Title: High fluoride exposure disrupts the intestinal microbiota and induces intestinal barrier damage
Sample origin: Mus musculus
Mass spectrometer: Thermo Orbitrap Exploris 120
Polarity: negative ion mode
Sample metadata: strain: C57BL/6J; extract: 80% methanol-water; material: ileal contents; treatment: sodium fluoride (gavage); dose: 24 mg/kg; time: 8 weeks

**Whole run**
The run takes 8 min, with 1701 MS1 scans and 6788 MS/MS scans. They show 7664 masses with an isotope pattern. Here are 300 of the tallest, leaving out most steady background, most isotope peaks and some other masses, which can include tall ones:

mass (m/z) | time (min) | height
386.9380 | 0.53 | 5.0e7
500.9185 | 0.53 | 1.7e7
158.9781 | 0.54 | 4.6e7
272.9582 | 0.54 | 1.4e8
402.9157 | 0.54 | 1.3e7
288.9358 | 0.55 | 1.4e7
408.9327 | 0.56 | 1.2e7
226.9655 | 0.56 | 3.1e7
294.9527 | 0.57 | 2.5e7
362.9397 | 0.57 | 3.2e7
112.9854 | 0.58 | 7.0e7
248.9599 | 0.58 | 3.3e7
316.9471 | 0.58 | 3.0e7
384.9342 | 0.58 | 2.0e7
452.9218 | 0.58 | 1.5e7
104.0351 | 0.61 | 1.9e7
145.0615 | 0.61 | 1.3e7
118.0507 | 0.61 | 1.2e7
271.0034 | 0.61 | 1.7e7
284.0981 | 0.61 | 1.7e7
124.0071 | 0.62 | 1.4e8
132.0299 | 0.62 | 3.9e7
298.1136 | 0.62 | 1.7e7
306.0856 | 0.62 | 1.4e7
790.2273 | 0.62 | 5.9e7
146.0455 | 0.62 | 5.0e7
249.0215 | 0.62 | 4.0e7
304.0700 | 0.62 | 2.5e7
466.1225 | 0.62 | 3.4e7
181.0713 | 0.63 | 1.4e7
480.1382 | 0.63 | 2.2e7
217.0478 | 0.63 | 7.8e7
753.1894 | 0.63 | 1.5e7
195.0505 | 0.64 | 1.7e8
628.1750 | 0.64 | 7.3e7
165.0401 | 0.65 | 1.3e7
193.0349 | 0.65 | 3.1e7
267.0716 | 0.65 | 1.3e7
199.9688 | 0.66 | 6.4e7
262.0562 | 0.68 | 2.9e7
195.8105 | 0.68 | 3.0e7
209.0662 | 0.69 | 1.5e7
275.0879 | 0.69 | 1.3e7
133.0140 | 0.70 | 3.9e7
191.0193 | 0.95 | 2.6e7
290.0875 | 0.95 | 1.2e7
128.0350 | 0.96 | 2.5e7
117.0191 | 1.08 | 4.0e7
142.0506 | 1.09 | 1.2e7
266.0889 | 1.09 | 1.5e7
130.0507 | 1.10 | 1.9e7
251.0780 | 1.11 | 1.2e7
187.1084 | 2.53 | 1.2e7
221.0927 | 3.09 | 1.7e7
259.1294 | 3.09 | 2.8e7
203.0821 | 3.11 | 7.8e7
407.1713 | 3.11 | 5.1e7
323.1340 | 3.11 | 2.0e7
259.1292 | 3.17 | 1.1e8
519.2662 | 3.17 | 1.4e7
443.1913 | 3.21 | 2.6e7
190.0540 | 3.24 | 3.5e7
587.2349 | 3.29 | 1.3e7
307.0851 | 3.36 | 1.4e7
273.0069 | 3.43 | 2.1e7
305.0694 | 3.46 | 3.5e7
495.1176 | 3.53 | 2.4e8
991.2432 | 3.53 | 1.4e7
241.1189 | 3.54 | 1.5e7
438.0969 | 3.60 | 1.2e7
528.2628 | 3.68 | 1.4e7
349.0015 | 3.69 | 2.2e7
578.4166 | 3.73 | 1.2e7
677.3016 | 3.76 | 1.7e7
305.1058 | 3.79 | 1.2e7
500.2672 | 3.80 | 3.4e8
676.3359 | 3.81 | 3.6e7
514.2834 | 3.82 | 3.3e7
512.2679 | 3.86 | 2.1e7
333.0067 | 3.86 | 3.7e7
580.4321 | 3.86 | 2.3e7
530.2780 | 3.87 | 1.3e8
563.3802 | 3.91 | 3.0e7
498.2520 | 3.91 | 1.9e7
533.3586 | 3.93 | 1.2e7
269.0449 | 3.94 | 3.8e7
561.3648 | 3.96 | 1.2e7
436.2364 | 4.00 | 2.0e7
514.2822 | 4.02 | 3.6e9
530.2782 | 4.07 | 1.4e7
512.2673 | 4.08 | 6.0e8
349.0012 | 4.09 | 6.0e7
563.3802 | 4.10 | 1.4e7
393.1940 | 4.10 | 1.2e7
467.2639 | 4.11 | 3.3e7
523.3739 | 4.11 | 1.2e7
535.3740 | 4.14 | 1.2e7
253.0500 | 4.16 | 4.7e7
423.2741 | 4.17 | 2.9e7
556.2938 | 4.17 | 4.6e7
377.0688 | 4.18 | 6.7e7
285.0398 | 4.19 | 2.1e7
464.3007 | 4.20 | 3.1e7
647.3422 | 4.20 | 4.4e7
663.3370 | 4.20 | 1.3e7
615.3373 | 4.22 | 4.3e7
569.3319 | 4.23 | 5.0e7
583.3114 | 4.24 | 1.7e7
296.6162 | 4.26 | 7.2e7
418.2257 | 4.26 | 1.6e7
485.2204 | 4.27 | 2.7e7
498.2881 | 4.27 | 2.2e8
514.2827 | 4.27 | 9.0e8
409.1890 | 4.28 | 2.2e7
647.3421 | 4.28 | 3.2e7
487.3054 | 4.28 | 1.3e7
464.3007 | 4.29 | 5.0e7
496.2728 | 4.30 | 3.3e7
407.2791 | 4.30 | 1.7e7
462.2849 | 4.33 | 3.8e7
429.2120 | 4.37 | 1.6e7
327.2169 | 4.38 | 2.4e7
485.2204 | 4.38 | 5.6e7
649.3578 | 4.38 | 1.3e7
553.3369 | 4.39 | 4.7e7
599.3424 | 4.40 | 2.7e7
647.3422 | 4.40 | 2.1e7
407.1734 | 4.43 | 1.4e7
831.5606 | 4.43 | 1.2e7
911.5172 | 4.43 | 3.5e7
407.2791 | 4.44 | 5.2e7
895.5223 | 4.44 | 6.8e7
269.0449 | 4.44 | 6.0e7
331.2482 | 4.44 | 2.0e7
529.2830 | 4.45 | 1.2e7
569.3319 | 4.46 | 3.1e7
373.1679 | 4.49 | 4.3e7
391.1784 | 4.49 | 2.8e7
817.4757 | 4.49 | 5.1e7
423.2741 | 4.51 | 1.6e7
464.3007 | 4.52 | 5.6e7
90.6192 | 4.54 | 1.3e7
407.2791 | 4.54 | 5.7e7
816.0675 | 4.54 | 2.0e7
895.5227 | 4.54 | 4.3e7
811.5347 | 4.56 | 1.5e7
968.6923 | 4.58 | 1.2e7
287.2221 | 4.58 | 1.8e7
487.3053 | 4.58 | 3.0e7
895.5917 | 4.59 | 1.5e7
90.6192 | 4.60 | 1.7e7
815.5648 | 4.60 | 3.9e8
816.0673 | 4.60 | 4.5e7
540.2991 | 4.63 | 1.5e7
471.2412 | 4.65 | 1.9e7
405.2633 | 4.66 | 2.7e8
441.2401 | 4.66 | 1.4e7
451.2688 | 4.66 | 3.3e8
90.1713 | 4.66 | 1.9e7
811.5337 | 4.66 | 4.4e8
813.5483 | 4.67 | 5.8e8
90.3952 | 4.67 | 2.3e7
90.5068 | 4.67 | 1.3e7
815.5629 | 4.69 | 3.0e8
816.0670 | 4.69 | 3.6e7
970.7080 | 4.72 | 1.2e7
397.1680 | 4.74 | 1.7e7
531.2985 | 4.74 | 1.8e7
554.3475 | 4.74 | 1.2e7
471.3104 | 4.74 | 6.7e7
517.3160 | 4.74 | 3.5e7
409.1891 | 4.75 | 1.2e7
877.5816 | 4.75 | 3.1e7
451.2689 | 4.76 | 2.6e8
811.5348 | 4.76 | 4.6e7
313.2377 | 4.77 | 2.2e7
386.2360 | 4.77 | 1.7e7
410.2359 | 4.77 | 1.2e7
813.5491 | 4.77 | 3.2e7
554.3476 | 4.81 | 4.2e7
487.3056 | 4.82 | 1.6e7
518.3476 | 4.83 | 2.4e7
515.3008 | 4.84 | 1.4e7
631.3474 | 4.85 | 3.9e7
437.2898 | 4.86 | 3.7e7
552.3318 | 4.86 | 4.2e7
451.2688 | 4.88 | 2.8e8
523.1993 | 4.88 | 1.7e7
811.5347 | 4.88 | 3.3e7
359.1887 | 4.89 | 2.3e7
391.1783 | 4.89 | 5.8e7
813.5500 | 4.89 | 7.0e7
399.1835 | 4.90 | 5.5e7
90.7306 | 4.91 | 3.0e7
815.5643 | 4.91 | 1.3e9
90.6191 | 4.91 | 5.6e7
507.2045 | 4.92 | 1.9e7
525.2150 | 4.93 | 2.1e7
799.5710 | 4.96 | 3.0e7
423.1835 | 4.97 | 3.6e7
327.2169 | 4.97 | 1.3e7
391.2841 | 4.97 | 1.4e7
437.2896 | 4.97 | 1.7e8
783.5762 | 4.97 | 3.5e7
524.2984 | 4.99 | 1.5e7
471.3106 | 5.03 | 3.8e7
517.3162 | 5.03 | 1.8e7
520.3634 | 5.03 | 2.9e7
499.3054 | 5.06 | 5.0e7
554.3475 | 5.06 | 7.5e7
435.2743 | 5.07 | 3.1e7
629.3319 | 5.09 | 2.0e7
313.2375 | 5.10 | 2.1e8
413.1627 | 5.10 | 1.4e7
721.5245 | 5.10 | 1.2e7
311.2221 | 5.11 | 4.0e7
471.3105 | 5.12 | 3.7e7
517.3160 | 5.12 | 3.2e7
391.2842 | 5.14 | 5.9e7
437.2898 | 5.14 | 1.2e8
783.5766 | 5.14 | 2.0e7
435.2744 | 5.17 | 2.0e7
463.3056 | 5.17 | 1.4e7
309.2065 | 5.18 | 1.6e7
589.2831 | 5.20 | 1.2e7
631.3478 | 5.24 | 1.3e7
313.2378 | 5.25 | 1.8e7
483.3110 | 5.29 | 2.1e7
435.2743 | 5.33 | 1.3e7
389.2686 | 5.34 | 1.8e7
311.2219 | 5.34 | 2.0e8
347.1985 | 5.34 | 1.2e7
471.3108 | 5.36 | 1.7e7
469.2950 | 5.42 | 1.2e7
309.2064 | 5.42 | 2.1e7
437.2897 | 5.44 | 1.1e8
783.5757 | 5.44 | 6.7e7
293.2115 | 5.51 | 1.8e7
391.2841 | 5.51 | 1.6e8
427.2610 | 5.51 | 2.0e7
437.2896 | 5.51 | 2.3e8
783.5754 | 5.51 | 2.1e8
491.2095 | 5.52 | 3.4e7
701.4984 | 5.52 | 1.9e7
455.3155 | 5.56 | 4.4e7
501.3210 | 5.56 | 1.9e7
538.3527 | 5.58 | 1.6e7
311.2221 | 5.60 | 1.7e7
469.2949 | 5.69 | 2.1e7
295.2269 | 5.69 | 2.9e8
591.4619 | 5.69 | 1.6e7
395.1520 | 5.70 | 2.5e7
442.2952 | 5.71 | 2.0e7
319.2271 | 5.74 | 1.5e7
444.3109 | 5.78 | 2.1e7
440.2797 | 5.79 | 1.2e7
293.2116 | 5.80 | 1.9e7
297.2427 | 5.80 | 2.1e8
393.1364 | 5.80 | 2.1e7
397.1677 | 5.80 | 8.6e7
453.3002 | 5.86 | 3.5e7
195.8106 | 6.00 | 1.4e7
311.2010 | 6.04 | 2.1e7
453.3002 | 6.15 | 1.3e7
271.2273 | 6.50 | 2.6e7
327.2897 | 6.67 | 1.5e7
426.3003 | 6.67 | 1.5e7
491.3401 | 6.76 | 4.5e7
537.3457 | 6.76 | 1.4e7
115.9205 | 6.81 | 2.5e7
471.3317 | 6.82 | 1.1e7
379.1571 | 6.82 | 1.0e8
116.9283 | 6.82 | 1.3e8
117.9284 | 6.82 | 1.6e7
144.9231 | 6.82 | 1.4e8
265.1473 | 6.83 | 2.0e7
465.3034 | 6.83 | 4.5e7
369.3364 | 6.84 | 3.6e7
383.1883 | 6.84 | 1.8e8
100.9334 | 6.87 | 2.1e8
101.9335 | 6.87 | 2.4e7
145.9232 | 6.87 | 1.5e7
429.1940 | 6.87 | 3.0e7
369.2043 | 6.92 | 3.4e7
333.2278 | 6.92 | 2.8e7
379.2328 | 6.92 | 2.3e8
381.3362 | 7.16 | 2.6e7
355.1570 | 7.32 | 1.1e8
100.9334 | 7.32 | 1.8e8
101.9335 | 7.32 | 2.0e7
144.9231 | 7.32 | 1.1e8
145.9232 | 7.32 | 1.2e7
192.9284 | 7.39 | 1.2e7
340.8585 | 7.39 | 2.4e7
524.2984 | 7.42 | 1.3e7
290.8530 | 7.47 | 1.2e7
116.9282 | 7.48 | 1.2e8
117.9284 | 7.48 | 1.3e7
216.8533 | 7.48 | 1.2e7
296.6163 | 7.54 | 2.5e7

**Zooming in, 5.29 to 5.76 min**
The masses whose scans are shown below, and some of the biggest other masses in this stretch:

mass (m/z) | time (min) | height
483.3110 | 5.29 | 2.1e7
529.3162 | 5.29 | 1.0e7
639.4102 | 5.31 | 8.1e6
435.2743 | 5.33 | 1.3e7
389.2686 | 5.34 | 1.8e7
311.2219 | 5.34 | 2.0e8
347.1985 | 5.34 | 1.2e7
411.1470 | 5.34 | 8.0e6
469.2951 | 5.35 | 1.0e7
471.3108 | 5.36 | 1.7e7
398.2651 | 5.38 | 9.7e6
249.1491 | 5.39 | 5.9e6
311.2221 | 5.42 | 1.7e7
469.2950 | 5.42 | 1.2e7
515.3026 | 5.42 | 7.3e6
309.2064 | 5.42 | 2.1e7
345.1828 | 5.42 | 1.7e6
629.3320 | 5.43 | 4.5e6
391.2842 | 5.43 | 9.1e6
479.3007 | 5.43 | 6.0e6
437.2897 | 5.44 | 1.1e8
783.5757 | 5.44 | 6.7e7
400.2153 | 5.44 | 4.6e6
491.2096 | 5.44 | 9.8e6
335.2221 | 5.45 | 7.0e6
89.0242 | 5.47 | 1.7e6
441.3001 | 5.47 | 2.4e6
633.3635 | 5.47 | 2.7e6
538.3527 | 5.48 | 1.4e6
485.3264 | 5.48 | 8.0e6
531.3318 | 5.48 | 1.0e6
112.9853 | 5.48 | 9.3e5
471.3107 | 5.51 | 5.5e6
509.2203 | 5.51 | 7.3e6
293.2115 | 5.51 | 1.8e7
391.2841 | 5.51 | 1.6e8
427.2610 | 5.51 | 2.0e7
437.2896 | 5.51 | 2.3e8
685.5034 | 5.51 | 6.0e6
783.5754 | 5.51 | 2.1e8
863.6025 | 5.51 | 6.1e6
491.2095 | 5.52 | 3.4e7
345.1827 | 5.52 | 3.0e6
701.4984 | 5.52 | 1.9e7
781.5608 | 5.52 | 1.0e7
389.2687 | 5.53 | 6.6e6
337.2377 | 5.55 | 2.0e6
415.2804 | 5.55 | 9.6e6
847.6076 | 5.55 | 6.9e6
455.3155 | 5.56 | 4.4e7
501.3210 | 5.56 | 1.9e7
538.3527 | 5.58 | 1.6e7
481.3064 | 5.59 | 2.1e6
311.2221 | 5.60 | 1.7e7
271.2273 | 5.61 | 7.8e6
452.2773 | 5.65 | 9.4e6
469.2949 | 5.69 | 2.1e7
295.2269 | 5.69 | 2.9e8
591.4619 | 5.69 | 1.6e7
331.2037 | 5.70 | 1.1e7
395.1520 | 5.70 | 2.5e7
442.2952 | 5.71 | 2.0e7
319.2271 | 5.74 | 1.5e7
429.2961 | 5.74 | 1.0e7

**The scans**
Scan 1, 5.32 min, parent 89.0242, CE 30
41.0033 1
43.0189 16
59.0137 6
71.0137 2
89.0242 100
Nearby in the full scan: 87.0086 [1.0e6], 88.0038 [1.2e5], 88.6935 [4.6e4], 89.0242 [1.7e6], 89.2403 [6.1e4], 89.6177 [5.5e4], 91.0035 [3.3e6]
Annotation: Ion formula C3H5O3-; adduct and structure open.
Peak assignments:
- m/z 41.0033 C2HO-
- m/z 43.0189 C2H3O-
- m/z 59.0137 C2H3O2-
- m/z 71.0137 C3H3O2-
- m/z 89.0242 C3H5O3- precursor

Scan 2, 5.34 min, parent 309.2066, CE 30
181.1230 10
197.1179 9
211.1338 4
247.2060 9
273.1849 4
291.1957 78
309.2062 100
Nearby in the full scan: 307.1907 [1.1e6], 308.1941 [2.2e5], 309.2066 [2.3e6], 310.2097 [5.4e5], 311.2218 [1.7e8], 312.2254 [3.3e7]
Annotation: Ion formula C18H29O4-; adduct and structure open. Likely class: Fatty Acyls.
Peak assignments:
- m/z 181.1230 C11H17O2-
- m/z 197.1179 C11H17O3-
- m/z 211.1338 C12H19O3-
- m/z 247.2060 C17H27O-
- m/z 273.1849 C18H25O2-
- m/z 291.1957 C18H27O3-
- m/z 309.2062 C18H29O4- precursor

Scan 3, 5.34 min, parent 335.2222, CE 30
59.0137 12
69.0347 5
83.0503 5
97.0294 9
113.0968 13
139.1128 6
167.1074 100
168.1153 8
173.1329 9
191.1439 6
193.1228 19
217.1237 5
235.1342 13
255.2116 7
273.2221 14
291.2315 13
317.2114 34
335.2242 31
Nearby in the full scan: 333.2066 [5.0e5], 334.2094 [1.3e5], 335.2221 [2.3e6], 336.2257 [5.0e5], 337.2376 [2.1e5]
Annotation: Ion formula C20H31O4-; adduct and structure open. Likely class: Fatty Acyls.
Peak assignments:
- m/z 59.0137 C2H3O2-
- m/z 69.0347 C4H5O-
- m/z 83.0503 C5H7O-
- m/z 97.0294 C5H5O2-
- m/z 113.0968 C7H13O-
- m/z 139.1128 C9H15O-
- m/z 167.1074 C10H15O2-
- m/z 173.1329 C13H17-
- m/z 191.1439 C13H19O-
- m/z 193.1228 C12H17O2-
- m/z 217.1237 C14H17O2-
- m/z 235.1342 C14H19O3-
- m/z 255.2116 C19H27-
- m/z 273.2221 C19H29O-
- m/z 291.2315 C19H31O2-
- m/z 317.2114 C20H29O3-
- m/z 335.2242 C20H31O4- precursor

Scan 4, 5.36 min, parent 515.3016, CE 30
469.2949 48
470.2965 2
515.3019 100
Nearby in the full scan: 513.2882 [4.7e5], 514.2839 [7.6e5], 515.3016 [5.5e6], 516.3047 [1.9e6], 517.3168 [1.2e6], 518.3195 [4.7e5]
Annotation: Ion formula C30H43O7-; adduct and structure open. This ion alone may not settle the call.
Peak assignments:
- m/z 469.2949 C29H41O5-
- m/z 515.3019 C30H43O7- precursor

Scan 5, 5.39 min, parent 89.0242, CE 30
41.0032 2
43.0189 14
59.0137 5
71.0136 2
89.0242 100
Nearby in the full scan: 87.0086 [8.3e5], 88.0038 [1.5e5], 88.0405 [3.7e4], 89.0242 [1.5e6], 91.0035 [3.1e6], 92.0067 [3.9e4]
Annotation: Ion formula C3H5O3-; adduct and structure open.
Peak assignments:
- m/z 41.0032 C2HO-
- m/z 43.0189 C2H3O-
- m/z 59.0137 C2H3O2-
- m/z 71.0136 C3H3O2-
- m/z 89.0242 C3H5O3- precursor

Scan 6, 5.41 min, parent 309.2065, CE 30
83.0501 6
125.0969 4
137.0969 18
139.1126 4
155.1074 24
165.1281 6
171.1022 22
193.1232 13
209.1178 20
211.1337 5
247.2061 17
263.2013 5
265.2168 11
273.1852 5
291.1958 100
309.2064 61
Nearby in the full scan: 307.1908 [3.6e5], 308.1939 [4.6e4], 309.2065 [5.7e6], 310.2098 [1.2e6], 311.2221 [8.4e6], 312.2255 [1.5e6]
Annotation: Ion formula C18H29O4-; adduct and structure open. Likely class: Fatty Acyls.
Peak assignments:
- m/z 83.0501 C5H7O-
- m/z 125.0969 C8H13O-
- m/z 137.0969 C9H13O-
- m/z 139.1126 C9H15O-
- m/z 155.1074 C9H15O2-
- m/z 165.1281 C11H17O-
- m/z 171.1022 C9H15O3-
- m/z 193.1232 C12H17O2-
- m/z 209.1178 C12H17O3-
- m/z 211.1337 C12H19O3-
- m/z 247.2061 C17H27O-
- m/z 263.2013 C17H27O2-
- m/z 265.2168 C17H29O2-
- m/z 273.1852 C18H25O2-
- m/z 291.1958 C18H27O3-
- m/z 309.2064 C18H29O4- precursor

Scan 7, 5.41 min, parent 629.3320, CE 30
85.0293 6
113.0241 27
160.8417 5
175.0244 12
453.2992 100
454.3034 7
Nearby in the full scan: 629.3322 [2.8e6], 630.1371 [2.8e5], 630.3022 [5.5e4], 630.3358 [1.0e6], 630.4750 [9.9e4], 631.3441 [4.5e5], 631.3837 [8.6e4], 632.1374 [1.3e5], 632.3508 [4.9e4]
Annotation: Best ion formula, uncertain: C35H49O10-.
Peak assignments:
- m/z 85.0293 C4H5O2-
- m/z 113.0241 C5H5O3-
- m/z 175.0244 C6H7O6-
- m/z 453.2992 C29H41O4-

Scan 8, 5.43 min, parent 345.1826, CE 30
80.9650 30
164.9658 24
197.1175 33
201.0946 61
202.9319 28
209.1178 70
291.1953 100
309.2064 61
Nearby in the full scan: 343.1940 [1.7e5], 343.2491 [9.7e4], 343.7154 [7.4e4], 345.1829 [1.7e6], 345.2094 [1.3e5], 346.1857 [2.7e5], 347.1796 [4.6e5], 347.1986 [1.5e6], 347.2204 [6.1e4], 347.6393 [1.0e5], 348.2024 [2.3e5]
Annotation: C18H30ClO4-; most likely C18H30O4 as [M+Cl]-. No structure assigned. Likely class: Fatty Acyls. This ion alone may not settle the call.
Peak assignments:
- m/z 197.1175 C11H17O3-
- m/z 209.1178 C12H17O3-
- m/z 291.1953 C18H27O3-
- m/z 309.2064 C18H29O4-

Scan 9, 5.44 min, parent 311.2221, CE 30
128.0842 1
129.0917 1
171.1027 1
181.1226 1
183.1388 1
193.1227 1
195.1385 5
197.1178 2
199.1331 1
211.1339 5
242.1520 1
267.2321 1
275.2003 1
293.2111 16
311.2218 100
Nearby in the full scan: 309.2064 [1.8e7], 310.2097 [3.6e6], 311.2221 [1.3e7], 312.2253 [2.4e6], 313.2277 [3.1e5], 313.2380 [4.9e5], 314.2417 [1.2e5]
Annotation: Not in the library, but it fragments like FA 18:2;O offset by +15.9949 = +O. Likely C18H32O4, observed as [M-H]-. The formula is firmer than the structure.
Peak assignments:
- m/z 129.0917 C7H13O2-
- m/z 171.1027 C9H15O3-
- m/z 181.1226 C11H17O2-
- m/z 183.1388 C11H19O2-
- m/z 193.1227 C12H17O2-
- m/z 195.1385 C12H19O2-
- m/z 197.1178 C11H17O3-
- m/z 199.1331 C11H19O3-
- m/z 211.1339 C12H19O3-
- m/z 267.2321 C17H31O2-
- m/z 275.2003 C18H27O2-
- m/z 293.2111 C18H29O3-
- m/z 311.2218 C18H31O4- precursor

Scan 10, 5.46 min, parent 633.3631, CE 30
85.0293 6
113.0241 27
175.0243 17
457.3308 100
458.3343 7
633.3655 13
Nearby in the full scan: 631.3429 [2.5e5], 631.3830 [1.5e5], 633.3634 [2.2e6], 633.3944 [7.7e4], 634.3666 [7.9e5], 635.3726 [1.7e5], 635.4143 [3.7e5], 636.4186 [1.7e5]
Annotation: C35H53O10-; most likely C35H54O10 as [M-H]-. No structure assigned. This scan alone may not settle the call.
Peak assignments:
- m/z 85.0293 C4H5O2-
- m/z 113.0241 C5H5O3-
- m/z 175.0243 C6H7O6-
- m/z 457.3308 C29H45O4-
- m/z 633.3655 C35H53O10- precursor

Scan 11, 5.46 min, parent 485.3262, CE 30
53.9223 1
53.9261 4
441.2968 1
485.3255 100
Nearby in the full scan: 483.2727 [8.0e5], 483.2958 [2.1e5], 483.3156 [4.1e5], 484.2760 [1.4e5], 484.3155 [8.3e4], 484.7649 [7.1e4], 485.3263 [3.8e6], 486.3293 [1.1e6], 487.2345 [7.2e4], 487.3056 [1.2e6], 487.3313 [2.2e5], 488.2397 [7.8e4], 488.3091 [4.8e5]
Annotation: Best ion formula, uncertain: C30H45O5-. This ion alone may not settle the call.

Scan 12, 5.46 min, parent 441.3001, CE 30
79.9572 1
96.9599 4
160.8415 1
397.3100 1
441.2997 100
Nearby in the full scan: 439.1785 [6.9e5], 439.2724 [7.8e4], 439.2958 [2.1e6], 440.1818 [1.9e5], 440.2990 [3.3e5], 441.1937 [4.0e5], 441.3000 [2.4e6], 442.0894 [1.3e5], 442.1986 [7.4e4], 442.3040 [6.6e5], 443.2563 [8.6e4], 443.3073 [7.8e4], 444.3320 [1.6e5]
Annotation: Best ion formula, uncertain: C28H41O4-. This ion alone may not settle the call.

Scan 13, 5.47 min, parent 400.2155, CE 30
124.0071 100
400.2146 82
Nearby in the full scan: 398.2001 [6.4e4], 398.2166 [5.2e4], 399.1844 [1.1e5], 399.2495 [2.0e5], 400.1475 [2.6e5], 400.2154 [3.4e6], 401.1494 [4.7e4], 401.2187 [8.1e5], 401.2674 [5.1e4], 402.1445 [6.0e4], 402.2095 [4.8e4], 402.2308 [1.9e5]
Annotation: Best ion formula, uncertain: C20H34NO5S-. Likely class: Fatty Acyls.
Peak assignments:
- m/z 124.0071 C2H6NO3S-
- m/z 400.2146 C20H34NO5S- precursor

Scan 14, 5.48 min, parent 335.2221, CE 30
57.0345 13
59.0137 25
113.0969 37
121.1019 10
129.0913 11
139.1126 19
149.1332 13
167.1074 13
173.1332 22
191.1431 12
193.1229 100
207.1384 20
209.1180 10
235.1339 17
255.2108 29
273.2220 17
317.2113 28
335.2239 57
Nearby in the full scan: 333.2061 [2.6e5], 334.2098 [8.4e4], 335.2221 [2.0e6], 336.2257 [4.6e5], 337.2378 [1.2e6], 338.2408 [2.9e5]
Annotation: C20H31O4-; most likely C20H32O4 as [M-H]-. No structure assigned. Likely class: Fatty Acyls.
Peak assignments:
- m/z 57.0345 C3H5O-
- m/z 59.0137 C2H3O2-
- m/z 113.0969 C7H13O-
- m/z 121.1019 C9H13-
- m/z 129.0913 C7H13O2-
- m/z 139.1126 C9H15O-
- m/z 149.1332 C11H17-
- m/z 167.1074 C10H15O2-
- m/z 173.1332 C13H17-
- m/z 191.1431 C13H19O-
- m/z 193.1229 C12H17O2-
- m/z 207.1384 C13H19O2-
- m/z 209.1180 C12H17O3-
- m/z 235.1339 C14H19O3-
- m/z 255.2108 C19H27-
- m/z 273.2220 C19H29O-
- m/z 317.2113 C20H29O3-
- m/z 335.2239 C20H31O4- precursor

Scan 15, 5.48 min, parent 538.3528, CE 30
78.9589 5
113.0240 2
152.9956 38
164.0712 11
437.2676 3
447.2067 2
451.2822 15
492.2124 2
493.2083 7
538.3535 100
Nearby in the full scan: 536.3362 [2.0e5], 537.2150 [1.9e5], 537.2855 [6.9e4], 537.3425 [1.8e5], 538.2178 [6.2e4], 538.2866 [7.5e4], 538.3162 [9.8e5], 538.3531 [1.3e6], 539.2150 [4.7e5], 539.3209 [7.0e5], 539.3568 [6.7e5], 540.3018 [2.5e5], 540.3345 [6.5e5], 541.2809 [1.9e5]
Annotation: Ion formula C33H48NO5-; adduct and structure open. This scan alone may not settle the call.

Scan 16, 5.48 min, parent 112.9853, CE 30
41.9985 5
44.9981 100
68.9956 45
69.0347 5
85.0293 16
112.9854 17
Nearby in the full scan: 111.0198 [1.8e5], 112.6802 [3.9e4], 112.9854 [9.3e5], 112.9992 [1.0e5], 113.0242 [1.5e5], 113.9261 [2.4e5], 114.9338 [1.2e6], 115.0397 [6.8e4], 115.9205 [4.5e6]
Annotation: Ion formula C2F3O2-; adduct and structure open. Much of the strong signal is not assigned to this ion.

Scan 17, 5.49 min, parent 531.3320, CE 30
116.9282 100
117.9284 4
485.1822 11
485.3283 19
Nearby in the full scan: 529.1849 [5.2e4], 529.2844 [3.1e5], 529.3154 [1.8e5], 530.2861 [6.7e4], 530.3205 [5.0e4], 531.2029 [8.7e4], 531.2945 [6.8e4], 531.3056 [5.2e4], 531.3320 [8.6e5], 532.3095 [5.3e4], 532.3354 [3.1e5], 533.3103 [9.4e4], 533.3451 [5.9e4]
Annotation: Best ion formula, uncertain: C31H47O7-. Much of the strong signal is not assigned to this ion.

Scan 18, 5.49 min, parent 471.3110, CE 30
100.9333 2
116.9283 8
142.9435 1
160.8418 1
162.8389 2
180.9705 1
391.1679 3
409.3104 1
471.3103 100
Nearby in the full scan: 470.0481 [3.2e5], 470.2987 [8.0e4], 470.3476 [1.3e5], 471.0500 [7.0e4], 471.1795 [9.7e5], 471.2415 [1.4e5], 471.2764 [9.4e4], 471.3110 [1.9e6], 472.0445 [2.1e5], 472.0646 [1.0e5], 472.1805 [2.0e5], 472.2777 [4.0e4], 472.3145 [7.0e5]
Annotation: Ion formula C29H43O5-; adduct and structure open. This scan alone may not settle the call.

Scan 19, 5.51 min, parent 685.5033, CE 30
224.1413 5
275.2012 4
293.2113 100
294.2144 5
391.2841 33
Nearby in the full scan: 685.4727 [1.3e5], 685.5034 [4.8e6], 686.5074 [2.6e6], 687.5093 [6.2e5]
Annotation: Tentative formulas, best first: C42H69O7- 0.90. If right, neutral C42H70O7, [M-H]-. Under C42H69O7-: assigned ions: 391.2841 C24H39O4-, 293.2113 C18H29O3-, 275.2012 C18H27O2-.

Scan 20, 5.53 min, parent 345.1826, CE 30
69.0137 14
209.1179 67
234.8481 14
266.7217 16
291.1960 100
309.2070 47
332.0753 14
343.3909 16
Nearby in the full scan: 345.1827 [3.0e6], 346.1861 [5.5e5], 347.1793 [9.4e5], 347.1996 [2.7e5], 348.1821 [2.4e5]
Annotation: C18H30ClO4-; most likely C18H30O4 as [M+Cl]-. No structure assigned. This ion alone may not settle the call.
Peak assignments:
- m/z 209.1179 C12H17O3-
- m/z 291.1960 C18H27O3-
- m/z 309.2070 C18H29O4-

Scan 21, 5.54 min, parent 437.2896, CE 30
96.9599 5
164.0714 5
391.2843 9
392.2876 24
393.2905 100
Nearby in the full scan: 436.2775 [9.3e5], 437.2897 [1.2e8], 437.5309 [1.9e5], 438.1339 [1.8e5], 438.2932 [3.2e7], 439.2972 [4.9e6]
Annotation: Best ion formula, uncertain: C25H41O6-. Much of the strong signal is not assigned to this ion.

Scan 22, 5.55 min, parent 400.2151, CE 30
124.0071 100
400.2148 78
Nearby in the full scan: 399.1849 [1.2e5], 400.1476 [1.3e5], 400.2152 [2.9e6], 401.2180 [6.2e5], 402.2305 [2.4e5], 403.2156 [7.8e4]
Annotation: Best ion formula, uncertain: C20H34NO5S-. Likely class: Fatty Acyls.
Peak assignments:
- m/z 124.0071 C2H6NO3S-
- m/z 400.2148 C20H34NO5S- precursor

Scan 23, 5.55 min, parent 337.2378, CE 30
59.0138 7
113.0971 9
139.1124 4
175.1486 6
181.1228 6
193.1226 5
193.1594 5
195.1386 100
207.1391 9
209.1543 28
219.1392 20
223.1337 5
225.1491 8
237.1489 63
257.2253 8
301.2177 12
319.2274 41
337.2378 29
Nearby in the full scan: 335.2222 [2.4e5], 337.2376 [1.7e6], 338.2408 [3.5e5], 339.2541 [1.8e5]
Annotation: Tentatively the lipid FA 20:3;O2 (C20H34O4, [M-H]-).
Peak assignments:
- m/z 59.0138 C2H3O2-
- m/z 113.0971 C7H13O-
- m/z 139.1124 C9H15O-
- m/z 175.1486 C13H19-
- m/z 181.1228 C11H17O2-
- m/z 193.1226 C12H17O2-
- m/z 193.1594 C13H21O-
- m/z 195.1386 C12H19O2-
- m/z 207.1391 C13H19O2-
- m/z 209.1543 C13H21O2-
- m/z 219.1392 C14H19O2-
- m/z 223.1337 C13H19O3-
- m/z 225.1491 C13H21O3-
- m/z 237.1489 C14H21O3-
- m/z 319.2274 C20H31O3-
- m/z 337.2378 C20H33O4- precursor

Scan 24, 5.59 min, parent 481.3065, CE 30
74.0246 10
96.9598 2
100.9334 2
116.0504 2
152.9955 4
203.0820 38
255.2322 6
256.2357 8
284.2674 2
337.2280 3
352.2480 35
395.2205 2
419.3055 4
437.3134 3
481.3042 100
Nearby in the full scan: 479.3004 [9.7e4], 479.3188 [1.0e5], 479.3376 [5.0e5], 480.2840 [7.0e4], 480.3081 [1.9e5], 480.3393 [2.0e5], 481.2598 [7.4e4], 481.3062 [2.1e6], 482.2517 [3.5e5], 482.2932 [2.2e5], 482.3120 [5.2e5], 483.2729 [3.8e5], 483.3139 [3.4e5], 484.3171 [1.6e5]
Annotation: C29H41N2O4-; most likely C29H42N2O4 as [M-H]-. No structure assigned. Likely class: Carboxylic acids and derivatives.
Peak assignments:
- m/z 74.0246 C2H4NO2-
- m/z 116.0504 C8H6N-
- m/z 203.0820 C11H11N2O2-
- m/z 255.2322 C16H31O2-
- m/z 337.2280 C22H29N2O-
- m/z 352.2480 C20H34NO4-
- m/z 419.3055 C28H39N2O-
- m/z 481.3042 C29H41N2O4- precursor

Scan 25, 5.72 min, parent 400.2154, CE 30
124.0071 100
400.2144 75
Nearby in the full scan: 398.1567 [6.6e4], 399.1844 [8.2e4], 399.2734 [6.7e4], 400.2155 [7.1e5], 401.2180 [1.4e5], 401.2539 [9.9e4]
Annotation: Best ion formula, uncertain: C20H34NO5S-. Likely class: Fatty Acyls. This scan alone may not settle the call.
Peak assignments:
- m/z 124.0071 C2H6NO3S-
- m/z 400.2144 C20H34NO5S- precursor

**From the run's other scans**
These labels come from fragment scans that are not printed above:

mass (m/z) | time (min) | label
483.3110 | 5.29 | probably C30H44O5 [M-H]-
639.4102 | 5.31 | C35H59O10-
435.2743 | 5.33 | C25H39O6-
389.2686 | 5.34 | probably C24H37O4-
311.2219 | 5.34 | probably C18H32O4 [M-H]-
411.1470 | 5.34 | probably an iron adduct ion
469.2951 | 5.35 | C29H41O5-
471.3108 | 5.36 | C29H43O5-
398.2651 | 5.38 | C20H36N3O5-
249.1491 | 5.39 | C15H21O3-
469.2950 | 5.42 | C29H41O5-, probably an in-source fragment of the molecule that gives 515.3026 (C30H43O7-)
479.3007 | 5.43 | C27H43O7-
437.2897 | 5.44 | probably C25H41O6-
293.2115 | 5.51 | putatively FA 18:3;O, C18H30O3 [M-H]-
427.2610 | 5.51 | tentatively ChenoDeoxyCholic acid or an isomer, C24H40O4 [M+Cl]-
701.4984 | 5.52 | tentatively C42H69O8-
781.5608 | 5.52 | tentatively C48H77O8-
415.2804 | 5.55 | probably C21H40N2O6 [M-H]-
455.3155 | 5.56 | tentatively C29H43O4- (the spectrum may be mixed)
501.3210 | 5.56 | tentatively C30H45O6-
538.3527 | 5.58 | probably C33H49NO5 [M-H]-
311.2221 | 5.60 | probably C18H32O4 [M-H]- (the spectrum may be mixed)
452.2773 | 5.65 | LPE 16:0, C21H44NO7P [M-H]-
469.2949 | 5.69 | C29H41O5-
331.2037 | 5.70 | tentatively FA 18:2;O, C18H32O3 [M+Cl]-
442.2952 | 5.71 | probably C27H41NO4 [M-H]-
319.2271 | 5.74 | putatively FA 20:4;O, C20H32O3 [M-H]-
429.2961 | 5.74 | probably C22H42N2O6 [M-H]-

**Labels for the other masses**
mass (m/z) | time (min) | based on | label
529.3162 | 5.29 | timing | probably [M+HCOO]- of the molecule that gives 483.3110 (C30H44O5)
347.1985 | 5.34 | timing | probably [M+Cl]- of the molecule that gives 311.2219 (C18H32O4)
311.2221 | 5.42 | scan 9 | probably C18H32O4 [M-H]-
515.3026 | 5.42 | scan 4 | probably C30H43O7-
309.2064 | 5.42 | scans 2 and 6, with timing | probably [M-H]- of the molecule that gives 345.1828 (C18H30O4)
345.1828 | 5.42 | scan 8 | probably C18H30O4 [M+Cl]-
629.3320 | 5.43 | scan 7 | tentatively C35H49O10-
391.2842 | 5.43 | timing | probably [M-H]- of the molecule that gives 437.2897 (C24H40O4)
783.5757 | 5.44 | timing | probably [2M-H]- of the molecule that gives 437.2897 (C24H40O4)
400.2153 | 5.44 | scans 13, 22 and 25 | tentatively C20H34NO5S-
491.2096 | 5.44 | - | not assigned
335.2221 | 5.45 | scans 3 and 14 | probably C20H32O4 [M-H]-
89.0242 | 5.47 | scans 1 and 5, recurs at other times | C3H5O3- (perhaps background, or a peak's tail)
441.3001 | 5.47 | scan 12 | tentatively C28H41O4-
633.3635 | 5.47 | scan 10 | probably C35H54O10 [M-H]-
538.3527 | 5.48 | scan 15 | probably C33H48NO5-
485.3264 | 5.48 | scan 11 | tentatively C30H45O5-
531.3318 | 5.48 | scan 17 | tentatively C31H47O7- (the spectrum may be mixed)
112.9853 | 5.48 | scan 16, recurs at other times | probably C2F3O2- (the spectrum may be mixed) (perhaps background, or a peak's tail)
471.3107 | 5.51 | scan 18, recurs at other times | probably C29H43O5- (perhaps background, or a peak's tail)
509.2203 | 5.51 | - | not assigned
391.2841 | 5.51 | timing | probably [M-H]- of the molecule that gives 427.2610 (tentatively ChenoDeoxyCholic acid or an isomer)
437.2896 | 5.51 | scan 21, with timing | probably [M+HCOO]- of the molecule that gives 427.2610 (tentatively ChenoDeoxyCholic acid or an isomer)
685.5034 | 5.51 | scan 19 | not assigned
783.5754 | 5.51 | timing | probably [2M-H]- of the molecule that gives 427.2610 (tentatively ChenoDeoxyCholic acid or an isomer)
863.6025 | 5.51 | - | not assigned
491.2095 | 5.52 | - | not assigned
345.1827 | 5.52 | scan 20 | probably C18H30O4 [M+Cl]-
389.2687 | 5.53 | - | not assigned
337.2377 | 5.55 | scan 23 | tentatively FA 20:3;O2, C20H34O4 [M-H]-
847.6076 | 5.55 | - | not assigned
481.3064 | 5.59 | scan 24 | probably C29H42N2O4 [M-H]-
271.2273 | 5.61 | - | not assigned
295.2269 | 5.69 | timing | probably [M-H]- of the molecule that gives 331.2037 (tentatively FA 18:2;O)
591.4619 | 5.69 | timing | probably [2M-H]- of the molecule that gives 331.2037 (tentatively FA 18:2;O)
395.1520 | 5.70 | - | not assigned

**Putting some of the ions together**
- At 5.29 min, 2 masses probably come from one molecule, C30H44O5: 483.3110 [M-H]- and 529.3162 [M+HCOO]-.
- At 5.34 min, 2 masses probably come from one molecule, C18H32O4: 311.2219 [M-H]- and 347.1985 [M+Cl]-.
- At 5.42 min, 2 masses probably come from one molecule, C18H30O4: 345.1828 [M+Cl]- and 309.2064 [M-H]-.
- At 5.44 min, 3 masses probably come from one molecule, C24H40O4: 437.2897 [M+HCOO]-, 391.2842 [M-H]- and 783.5757 [2M-H]-.
- At 5.51 min, 4 masses probably come from one molecule, tentatively ChenoDeoxyCholic acid or an isomer (C24H40O4): 427.2610 [M+Cl]-, 391.2841 [M-H]-, 437.2896 [M+HCOO]- and 783.5754 [2M-H]-.
- At 5.70 min, 3 masses probably come from one molecule, tentatively FA 18:2;O (C18H32O3): 331.2037 [M+Cl]-, 295.2269 [M-H]- and 591.4619 [2M-H]-.